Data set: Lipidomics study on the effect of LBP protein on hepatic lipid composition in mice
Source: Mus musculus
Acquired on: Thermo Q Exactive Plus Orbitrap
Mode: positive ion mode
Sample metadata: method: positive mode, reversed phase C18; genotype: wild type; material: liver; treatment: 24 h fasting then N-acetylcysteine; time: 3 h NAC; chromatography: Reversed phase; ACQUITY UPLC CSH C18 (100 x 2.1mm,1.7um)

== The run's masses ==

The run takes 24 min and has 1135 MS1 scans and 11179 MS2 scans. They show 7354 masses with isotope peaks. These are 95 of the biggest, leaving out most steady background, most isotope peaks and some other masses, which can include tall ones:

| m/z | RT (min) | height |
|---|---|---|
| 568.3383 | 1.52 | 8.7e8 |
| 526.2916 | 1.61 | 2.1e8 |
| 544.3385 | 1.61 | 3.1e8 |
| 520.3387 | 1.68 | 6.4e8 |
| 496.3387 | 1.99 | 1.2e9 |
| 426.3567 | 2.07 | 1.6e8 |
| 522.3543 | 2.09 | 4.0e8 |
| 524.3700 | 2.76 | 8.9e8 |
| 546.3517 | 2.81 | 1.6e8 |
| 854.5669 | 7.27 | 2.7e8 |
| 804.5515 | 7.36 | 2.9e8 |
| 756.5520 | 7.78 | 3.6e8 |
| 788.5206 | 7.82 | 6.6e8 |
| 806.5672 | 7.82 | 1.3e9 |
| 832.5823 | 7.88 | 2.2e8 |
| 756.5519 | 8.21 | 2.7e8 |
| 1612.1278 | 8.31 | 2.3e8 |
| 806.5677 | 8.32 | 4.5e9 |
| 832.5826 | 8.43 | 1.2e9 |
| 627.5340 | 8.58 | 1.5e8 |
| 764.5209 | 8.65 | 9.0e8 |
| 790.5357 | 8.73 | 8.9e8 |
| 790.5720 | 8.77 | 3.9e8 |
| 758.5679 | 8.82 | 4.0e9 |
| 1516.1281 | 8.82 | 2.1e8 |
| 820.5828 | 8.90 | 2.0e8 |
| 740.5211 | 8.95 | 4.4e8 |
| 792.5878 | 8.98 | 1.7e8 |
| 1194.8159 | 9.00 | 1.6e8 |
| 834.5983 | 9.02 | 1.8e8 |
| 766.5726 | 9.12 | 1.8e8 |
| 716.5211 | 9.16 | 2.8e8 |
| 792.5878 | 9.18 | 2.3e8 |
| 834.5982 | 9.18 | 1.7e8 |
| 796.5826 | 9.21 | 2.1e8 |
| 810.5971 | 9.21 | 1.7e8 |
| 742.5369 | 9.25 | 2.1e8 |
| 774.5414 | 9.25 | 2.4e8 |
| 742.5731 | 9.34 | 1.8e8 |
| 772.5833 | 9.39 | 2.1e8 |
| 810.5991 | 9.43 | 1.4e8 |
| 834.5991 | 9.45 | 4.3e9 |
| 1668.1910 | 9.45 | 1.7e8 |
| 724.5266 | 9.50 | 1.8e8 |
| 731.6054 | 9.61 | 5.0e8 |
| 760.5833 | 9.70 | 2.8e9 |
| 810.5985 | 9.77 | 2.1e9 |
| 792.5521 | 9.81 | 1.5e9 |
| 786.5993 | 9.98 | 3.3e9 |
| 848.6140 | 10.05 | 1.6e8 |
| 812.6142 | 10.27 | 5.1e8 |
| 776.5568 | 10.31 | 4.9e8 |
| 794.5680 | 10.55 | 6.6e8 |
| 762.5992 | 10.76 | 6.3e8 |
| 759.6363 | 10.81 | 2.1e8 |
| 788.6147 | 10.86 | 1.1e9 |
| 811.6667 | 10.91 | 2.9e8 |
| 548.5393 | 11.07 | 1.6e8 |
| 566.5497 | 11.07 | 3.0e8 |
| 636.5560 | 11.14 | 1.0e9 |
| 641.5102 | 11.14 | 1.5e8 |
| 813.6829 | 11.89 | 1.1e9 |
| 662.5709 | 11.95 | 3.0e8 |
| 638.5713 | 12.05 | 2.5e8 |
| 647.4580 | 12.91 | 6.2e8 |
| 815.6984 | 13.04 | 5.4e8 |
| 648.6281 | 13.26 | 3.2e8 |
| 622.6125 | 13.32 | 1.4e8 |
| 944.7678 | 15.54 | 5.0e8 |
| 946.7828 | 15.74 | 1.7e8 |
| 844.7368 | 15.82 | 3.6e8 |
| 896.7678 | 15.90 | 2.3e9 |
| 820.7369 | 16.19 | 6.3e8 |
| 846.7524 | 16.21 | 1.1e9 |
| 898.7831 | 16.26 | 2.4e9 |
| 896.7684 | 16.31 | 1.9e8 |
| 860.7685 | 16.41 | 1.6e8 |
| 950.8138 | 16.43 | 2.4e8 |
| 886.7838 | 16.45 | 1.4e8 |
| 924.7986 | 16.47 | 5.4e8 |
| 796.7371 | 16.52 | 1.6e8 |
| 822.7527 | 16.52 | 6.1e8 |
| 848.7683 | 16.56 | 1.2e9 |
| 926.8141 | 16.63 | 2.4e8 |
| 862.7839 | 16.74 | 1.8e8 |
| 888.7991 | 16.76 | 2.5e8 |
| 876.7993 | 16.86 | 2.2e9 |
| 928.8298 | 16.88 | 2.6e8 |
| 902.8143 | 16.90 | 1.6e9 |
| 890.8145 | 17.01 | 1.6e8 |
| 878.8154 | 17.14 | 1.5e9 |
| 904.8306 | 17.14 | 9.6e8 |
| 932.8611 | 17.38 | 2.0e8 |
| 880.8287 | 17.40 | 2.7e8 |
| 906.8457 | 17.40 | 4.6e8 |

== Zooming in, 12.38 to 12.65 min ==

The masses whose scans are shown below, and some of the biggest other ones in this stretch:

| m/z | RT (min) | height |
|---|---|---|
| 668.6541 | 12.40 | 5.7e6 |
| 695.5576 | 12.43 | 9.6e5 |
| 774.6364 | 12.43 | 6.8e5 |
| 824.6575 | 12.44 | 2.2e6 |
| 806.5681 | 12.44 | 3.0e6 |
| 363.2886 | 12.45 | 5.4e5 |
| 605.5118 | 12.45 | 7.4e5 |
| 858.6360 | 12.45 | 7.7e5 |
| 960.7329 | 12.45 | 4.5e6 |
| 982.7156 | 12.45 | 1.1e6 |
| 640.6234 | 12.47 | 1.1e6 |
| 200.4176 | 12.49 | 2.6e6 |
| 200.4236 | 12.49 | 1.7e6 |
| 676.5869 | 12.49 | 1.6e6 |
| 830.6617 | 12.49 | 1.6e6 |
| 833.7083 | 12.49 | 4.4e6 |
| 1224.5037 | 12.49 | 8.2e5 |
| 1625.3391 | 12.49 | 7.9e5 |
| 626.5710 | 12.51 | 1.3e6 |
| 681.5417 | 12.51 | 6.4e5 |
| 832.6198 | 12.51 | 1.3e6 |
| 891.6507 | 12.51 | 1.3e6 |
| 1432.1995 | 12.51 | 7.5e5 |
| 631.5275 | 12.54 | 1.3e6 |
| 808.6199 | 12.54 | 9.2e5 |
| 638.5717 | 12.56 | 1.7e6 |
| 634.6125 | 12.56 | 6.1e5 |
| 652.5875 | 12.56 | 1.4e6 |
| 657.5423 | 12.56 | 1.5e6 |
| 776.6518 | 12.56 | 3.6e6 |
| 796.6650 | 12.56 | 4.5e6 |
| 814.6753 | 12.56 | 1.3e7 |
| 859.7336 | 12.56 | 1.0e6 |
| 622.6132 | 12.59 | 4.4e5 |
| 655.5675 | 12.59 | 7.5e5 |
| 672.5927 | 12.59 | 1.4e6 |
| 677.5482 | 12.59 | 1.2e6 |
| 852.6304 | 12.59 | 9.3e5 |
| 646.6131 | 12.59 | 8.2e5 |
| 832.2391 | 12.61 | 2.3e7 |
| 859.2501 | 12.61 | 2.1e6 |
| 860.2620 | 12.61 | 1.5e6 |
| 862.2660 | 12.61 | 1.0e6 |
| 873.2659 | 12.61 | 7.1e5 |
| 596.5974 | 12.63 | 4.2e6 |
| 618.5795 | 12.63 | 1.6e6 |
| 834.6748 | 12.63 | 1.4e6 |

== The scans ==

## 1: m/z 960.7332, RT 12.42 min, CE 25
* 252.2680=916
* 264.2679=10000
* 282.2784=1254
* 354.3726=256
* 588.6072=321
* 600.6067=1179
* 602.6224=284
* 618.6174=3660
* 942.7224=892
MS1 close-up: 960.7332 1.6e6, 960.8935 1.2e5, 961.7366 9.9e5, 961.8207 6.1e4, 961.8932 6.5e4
Ion C53H102NO13+, likely [M+H]+ of C53H101NO13; structure open. Estimated probability 1.00. Class: Sphingolipids.
Annotated peaks: 252.2680: C17H34N+; 264.2679: C18H34N+; 282.2784: C18H36NO+; 600.6067: C41H78NO+; 618.6174: C41H80NO2+; 942.7224: C53H100NO12+ (loss of H2O)

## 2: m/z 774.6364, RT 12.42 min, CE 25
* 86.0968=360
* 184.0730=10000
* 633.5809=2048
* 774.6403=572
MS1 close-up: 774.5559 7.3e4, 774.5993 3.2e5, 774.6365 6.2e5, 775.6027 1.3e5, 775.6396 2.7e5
ether phosphatidylcholine; PC O-36:1; C44H88NO7P; [M+H]+. Sum composition; the individual chains are not resolved.
Annotated peaks: 184.0730: C5H15NO4P+; 633.5809: C41H77O4+; 774.6403: C44H89NO7P+ precursor

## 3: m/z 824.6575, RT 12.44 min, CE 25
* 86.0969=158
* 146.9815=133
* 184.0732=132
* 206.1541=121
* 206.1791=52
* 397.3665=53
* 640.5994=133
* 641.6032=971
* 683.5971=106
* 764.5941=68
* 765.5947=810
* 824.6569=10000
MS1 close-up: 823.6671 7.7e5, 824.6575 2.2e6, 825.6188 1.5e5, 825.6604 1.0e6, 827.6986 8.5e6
Likely the lipid HexCer 40:0;O3 (C46H91NO9, [M+Na]+). This ion alone may not settle the call. Estimated probability 0.87.
Annotated peaks: 86.0969: C5H12N+; 206.1541: C13H20NO+; 397.3665: C25H49O3+; 640.5994: C41H79NNaO2+; 824.6569: C46H91NNaO9+ precursor

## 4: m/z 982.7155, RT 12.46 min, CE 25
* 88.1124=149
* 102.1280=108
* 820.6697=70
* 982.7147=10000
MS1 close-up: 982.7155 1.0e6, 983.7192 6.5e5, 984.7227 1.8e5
Appears at about the same time as scan 1, and the two masses fit one molecule, C53H101NO13, as [M+H]+ there and [M+Na]+ here. Lipid Hex2Cer 41:1;O2 (C53H101NO13, [M+Na]+); chains and positions are not fixed. This ion alone may not settle the call. Estimated probability 0.92.
Annotated peaks: 88.1124: C5H14N+; 102.1280: C6H16N+; 820.6697: C49H90NO8+; 982.7147: C53H101NNaO13+ precursor

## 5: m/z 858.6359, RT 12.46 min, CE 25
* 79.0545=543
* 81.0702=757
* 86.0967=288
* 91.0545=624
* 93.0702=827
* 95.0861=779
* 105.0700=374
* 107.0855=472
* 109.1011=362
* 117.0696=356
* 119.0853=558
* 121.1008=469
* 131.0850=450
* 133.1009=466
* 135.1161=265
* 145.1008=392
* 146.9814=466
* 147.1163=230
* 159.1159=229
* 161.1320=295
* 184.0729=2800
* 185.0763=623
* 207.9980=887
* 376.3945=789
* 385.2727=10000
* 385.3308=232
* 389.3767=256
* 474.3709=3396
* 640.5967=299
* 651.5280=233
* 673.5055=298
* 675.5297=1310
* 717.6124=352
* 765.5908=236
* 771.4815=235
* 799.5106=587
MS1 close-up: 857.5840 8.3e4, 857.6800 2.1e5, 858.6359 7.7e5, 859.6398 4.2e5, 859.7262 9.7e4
The ion is C51H89NO7P+. Estimated probability 0.98. Class: Glycerophospholipids.
Annotated peaks: 79.0545: C6H7+; 81.0702: C6H9+; 91.0545: C7H7+; 93.0702: C7H9+; 95.0861: C7H11+; 107.0855: C8H11+; 119.0853: C9H11+; 121.1008: C9H13+; 131.0850: C10H11+; 133.1009: C10H13+; 184.0729: C5H15NO4P+; 376.3945: C26H50N+; 474.3709: C26H53NO4P+

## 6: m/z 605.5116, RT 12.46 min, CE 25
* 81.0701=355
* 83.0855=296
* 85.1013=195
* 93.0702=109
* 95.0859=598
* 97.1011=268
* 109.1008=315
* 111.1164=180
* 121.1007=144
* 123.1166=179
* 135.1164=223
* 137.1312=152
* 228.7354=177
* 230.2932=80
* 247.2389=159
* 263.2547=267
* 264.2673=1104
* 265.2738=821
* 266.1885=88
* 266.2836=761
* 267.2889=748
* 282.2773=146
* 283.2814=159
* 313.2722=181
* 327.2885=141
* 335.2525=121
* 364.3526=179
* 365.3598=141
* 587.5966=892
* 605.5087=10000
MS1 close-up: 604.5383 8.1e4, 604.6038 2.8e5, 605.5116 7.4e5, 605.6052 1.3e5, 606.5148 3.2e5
Small ions: 135.1164 C10H15+, 123.1166 C9H15+, 121.1007 C9H13+, 111.1164 C8H15+, 109.1008 C8H13+, 97.1011 C7H13+, 95.0859 C7H11+, 93.0702 C7H9+, 85.1013 C6H13+, 83.0855 C6H11+, 81.0701 C6H9+.

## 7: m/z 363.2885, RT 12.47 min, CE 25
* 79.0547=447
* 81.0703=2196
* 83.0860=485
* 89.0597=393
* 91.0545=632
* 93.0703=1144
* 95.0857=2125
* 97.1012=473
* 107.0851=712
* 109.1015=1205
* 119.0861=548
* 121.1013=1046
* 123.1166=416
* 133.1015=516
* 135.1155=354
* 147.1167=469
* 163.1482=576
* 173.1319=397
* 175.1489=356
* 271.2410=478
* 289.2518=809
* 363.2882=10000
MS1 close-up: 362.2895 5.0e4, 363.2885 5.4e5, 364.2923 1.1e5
The ion is C23H39O3+. Possibly formed in the source. Estimated probability 0.92.
Annotated peaks: 79.0547: C6H7+; 81.0703: C6H9+; 83.0860: C6H11+; 91.0545: C7H7+; 93.0703: C7H9+; 95.0857: C7H11+; 97.1012: C7H13+; 107.0851: C8H11+; 109.1015: C8H13+; 119.0861: C9H11+; 121.1013: C9H13+; 123.1166: C9H15+; 133.1015: C10H13+; 147.1167: C11H15+; 163.1482: C12H19+; 173.1319: C13H17+; 175.1489: C13H19+; 363.2882: C23H39O3+ precursor

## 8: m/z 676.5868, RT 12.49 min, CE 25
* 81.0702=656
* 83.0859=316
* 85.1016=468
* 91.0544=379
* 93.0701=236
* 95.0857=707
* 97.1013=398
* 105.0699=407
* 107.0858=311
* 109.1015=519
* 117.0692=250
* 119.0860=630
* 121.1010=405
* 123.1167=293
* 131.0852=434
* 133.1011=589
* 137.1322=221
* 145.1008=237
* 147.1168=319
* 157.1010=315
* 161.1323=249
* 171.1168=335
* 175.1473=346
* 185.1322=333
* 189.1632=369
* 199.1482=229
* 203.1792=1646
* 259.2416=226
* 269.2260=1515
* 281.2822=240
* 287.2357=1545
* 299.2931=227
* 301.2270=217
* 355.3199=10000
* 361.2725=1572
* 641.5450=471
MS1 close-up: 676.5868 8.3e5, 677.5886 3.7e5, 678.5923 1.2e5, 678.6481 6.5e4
Ion C42H78NO5+, likely [M+NH4]+ of C42H74O5; structure open. Estimated probability 1.00. Class: Glycerolipids.
Annotated peaks: 81.0702: C6H9+; 85.1016: C6H13+; 95.0857: C7H11+; 105.0699: C8H9+; 109.1015: C8H13+; 119.0860: C9H11+; 121.1010: C9H13+; 131.0852: C10H11+; 133.1011: C10H13+; 203.1792: C15H23+; 269.2260: C20H29+; 355.3199: C22H43O3+

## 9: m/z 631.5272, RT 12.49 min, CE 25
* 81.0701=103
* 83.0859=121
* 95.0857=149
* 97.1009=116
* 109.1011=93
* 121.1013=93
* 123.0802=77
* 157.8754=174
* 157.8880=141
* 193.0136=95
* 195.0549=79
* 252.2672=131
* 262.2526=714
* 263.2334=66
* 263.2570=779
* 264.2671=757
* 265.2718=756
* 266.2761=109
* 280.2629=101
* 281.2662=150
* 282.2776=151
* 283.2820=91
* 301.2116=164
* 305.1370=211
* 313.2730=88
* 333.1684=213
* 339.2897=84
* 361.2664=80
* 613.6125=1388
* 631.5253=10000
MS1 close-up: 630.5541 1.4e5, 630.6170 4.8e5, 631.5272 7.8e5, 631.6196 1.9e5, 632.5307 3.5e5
Tentative composition C38H72NaO5+.

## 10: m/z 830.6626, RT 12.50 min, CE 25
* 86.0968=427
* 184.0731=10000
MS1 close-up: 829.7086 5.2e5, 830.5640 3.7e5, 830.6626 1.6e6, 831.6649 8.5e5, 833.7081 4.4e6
Lipid: PC 39:1 (C47H92NO8P, [M+H]+). Only the total of carbons and double bonds is known.
Annotated peaks: 86.0968: C5H12N+; 184.0731: C5H15NO4P+

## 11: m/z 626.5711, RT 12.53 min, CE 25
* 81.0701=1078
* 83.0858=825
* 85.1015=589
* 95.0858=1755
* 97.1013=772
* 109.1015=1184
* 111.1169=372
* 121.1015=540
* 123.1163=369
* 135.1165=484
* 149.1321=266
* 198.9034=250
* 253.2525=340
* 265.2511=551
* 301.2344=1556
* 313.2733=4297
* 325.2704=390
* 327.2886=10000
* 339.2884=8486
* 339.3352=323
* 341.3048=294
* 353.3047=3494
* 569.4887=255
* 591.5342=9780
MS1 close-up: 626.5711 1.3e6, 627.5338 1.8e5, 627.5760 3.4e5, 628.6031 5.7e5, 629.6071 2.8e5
[M+NH4]+ of DG 35:1, C38H72O5 (rule-based lipid annotation). Sum composition; the individual chains are not resolved.
Annotated peaks: 81.0701: C6H9+; 83.0858: C6H11+; 85.1015: C6H13+; 95.0858: C7H11+; 97.1013: C7H13+; 109.1015: C8H13+; 121.1015: C9H13+; 135.1165: C10H15+; 313.2733: C19H37O3+; 327.2886: C20H39O3+; 353.3047: C22H41O3+; 591.5342: C38H71O4+ (loss of H2O + NH3)

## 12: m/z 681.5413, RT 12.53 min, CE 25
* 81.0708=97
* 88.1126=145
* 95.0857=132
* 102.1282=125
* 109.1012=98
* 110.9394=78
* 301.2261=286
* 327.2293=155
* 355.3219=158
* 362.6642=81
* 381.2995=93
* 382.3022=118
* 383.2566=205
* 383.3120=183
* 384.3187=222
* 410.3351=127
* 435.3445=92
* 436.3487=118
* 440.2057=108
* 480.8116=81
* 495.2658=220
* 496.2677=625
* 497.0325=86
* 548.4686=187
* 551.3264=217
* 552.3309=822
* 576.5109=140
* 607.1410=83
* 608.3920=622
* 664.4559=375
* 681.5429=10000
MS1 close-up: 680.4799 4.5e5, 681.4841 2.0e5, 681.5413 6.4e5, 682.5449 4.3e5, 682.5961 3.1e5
Comes out with scan 8, and together they fit one molecule, C42H74O5, as [M+NH4]+ there and [M+Na]+ here. The ion is then C42H74NaO5+.

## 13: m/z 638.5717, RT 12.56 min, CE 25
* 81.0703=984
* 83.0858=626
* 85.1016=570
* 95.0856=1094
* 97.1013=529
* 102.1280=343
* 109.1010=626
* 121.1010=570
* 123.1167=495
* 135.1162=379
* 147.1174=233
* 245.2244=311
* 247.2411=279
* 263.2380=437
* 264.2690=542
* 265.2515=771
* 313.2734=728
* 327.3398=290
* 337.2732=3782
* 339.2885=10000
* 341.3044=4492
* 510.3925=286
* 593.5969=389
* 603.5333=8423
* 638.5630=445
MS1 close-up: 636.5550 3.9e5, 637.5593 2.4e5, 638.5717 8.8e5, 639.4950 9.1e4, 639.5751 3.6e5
diacylglycerol; DG 36:2; C39H72O5; [M+NH4]+.
Annotated peaks: 81.0703: C6H9+; 83.0858: C6H11+; 85.1016: C6H13+; 95.0856: C7H11+; 97.1013: C7H13+; 109.1010: C8H13+; 121.1010: C9H13+; 123.1167: C9H15+; 263.2380: C18H31O+; 264.2690: C18H34N+; 313.2734: C19H37O3+; 337.2732: C21H37O3+; 339.2885: C21H39O3+; 341.3044: C21H41O3+; 603.5333: C39H71O4+ (loss of H2O + NH3)

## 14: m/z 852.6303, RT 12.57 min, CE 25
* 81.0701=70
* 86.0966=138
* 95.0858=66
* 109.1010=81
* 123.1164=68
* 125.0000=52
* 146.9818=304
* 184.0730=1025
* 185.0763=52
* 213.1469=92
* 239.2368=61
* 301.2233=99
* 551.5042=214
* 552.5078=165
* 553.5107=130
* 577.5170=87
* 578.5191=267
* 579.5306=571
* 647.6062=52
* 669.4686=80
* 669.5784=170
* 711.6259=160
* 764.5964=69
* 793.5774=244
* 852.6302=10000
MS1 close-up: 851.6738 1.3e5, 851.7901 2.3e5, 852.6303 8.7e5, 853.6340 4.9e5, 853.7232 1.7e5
Small ions: 123.1164 C9H15+, 109.1010 C8H13+, 95.0858 C7H11+, 86.0966 C5H12N+, 81.0701 C6H9+.

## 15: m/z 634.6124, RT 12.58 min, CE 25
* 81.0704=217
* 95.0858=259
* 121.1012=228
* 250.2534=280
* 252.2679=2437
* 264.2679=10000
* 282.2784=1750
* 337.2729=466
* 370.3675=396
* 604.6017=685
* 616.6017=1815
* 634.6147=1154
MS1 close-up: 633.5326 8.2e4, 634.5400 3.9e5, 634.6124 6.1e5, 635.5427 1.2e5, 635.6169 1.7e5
Fragments are those of a ceramide. Mass fits Cer 18:1;O2/23:1, C41H79NO3, as [M+H]+. Double-bond positions are not determined.
Annotated peaks: 252.2679: C17H34N+; 264.2679: C18H34N+; 282.2784: C18H36NO+; 337.2729: C21H37O3+; 604.6017: C40H78NO2+ (loss of CH2O); 616.6017: C41H78NO2+ (loss of H2O); 634.6147: C41H80NO3+ precursor

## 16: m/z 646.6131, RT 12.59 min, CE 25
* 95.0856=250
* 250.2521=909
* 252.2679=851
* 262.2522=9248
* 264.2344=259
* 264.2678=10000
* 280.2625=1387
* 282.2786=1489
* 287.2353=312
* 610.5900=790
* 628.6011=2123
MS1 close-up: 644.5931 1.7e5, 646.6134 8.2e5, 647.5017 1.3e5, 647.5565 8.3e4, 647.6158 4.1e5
Fragments are those of a ceramide. Mass fits Cer 42:3;O2, C42H79NO3, as [M+H]+. Sum composition; the individual chains are not resolved.
Annotated peaks: 252.2679: C17H34N+; 282.2786: C18H36NO+; 628.6011: C42H78NO2+ (loss of H2O)

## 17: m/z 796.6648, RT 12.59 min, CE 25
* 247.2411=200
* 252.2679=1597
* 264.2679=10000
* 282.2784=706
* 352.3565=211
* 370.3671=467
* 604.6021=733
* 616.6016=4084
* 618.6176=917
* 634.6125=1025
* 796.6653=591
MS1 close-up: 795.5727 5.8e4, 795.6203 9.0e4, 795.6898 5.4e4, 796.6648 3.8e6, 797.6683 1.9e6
Lipid: HexCer 18:1;O2/23:1 (C47H89NO8, [M+H]+). Double-bond positions are not determined.
Annotated peaks: 252.2679: C17H34N+; 264.2679: C18H34N+; 282.2784: C18H36NO+; 370.3671: C23H48NO2+; 604.6021: C40H78NO2+; 616.6016: C41H78NO2+; 618.6176: C41H80NO2+; 634.6125: C41H80NO3+; 796.6653: C47H90NO8+ precursor

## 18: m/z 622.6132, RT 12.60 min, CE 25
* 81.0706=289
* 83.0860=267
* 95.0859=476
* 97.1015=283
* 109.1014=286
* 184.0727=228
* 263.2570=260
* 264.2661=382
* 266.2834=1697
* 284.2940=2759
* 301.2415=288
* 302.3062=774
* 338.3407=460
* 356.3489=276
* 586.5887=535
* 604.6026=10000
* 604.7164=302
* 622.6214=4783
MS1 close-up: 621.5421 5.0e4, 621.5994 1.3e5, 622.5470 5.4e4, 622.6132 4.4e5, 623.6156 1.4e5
Ion C40H80NO3+, likely [M+H]+ of C40H79NO3; structure open. Estimated probability 0.96. Class: Sphingolipids.
Annotated peaks: 95.0859: C7H11+; 284.2940: C18H38NO+; 302.3062: C18H40NO2+; 604.6026: C40H78NO2+ (loss of H2O); 622.6214: C40H80NO3+ precursor

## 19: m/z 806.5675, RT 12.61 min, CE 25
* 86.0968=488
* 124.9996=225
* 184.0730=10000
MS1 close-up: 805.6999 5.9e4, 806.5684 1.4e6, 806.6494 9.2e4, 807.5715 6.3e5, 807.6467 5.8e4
Lipid PC 38:6 (C46H80NO8P, [M+H]+); chains and positions are not fixed. Estimated probability 0.97.
Annotated peaks: 86.0968: C5H12N+; 184.0730: C5H15NO4P+

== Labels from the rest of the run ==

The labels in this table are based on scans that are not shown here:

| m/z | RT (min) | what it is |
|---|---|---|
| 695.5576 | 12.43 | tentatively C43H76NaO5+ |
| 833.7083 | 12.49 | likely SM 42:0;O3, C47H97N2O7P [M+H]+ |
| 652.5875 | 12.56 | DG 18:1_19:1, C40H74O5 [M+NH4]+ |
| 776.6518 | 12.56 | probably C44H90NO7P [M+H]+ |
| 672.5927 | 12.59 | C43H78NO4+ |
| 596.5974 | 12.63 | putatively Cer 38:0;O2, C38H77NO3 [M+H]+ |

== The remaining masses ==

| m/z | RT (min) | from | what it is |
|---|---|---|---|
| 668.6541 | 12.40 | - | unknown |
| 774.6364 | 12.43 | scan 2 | PC O-36:1, C44H88NO7P [M+H]+ |
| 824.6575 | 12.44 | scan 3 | likely HexCer 40:0;O3, C46H91NO9 [M+Na]+ |
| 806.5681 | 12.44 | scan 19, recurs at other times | PC 38:6, C46H80NO8P [M+H]+ (perhaps background, or a peak's tail) |
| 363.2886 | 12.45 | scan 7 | probably C23H39O3+ |
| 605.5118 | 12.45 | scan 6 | unknown |
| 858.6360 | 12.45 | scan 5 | C51H89NO7P+ |
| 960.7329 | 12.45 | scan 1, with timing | probably [M+H]+ of the molecule that gives 982.7156 (likely Hex2Cer 41:1;O2) |
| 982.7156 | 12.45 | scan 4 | likely Hex2Cer 41:1;O2, C53H101NO13 [M+Na]+ |
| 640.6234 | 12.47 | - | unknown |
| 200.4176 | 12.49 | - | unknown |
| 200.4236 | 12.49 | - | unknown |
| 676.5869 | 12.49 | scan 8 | probably C42H74O5 [M+NH4]+ |
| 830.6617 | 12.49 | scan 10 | PC 39:1, C47H92NO8P [M+H]+ |
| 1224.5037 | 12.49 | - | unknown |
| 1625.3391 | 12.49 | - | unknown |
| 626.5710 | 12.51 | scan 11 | DG 35:1, C38H72O5 [M+NH4]+ |
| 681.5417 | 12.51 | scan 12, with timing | probably [M+Na]+ of the molecule that gives 676.5869 (C42H74O5) |
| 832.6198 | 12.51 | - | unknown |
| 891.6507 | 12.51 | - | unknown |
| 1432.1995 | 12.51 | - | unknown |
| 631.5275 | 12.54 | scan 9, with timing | probably [M+Na]+ of the molecule that gives 626.5710 (DG 35:1) |
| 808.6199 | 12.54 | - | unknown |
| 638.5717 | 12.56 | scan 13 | DG 36:2, C39H72O5 [M+NH4]+ |
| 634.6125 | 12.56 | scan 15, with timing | Cer 18:1;O2/23:1, C41H79NO3 [M+H]+, though it may just be an in-source fragment of the molecule that gives 796.6650 (HexCer 18:1;O2/23:1) |
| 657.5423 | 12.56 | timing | probably [M+Na]+ of the molecule that gives 652.5875 (DG 18:1_19:1) |
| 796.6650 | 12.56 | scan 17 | HexCer 18:1;O2/23:1, C47H89NO8 [M+H]+ |
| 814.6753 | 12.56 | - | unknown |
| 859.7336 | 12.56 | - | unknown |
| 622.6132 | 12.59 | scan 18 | probably C40H79NO3 [M+H]+ |
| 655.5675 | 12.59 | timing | probably [M+H]+ of the molecule that gives 672.5927 (C43H74O4) |
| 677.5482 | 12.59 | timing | probably [M+Na]+ of the molecule that gives 672.5927 (C43H74O4) |
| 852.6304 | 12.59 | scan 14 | unknown |
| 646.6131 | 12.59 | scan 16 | Cer 42:3;O2, C42H79NO3 [M+H]+ |
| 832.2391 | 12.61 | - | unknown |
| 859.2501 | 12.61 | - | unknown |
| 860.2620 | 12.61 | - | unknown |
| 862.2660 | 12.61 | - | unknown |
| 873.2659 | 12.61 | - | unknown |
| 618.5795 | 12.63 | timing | probably [M+Na]+ of the molecule that gives 596.5974 (putatively Cer 38:0;O2) |
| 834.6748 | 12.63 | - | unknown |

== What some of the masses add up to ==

- At 12.45 min, 2 masses probably come from one molecule, likely Hex2Cer 41:1;O2 (C53H101NO13): 982.7156 [M+Na]+ and 960.7329 [M+H]+.
- At 12.49 min, 2 masses probably come from one molecule, C42H74O5: 676.5869 [M+NH4]+ and 681.5417 [M+Na]+.
- At 12.51 min, 2 masses probably come from one molecule, DG 35:1 (C38H72O5): 626.5710 [M+NH4]+ and 631.5275 [M+Na]+.
- At 12.56 min, 2 masses probably come from one molecule, DG 18:1_19:1 (C40H74O5): 652.5875 [M+NH4]+ and 657.5423 [M+Na]+.
- At 12.59 min, 3 masses probably come from one molecule, C43H74O4: 672.5927 [M+NH4]+, 655.5675 [M+H]+ and 677.5482 [M+Na]+.
- At 12.63 min, 2 masses probably come from one molecule, putatively Cer 38:0;O2 (C38H77NO3): 596.5974 [M+H]+ and 618.5795 [M+Na]+.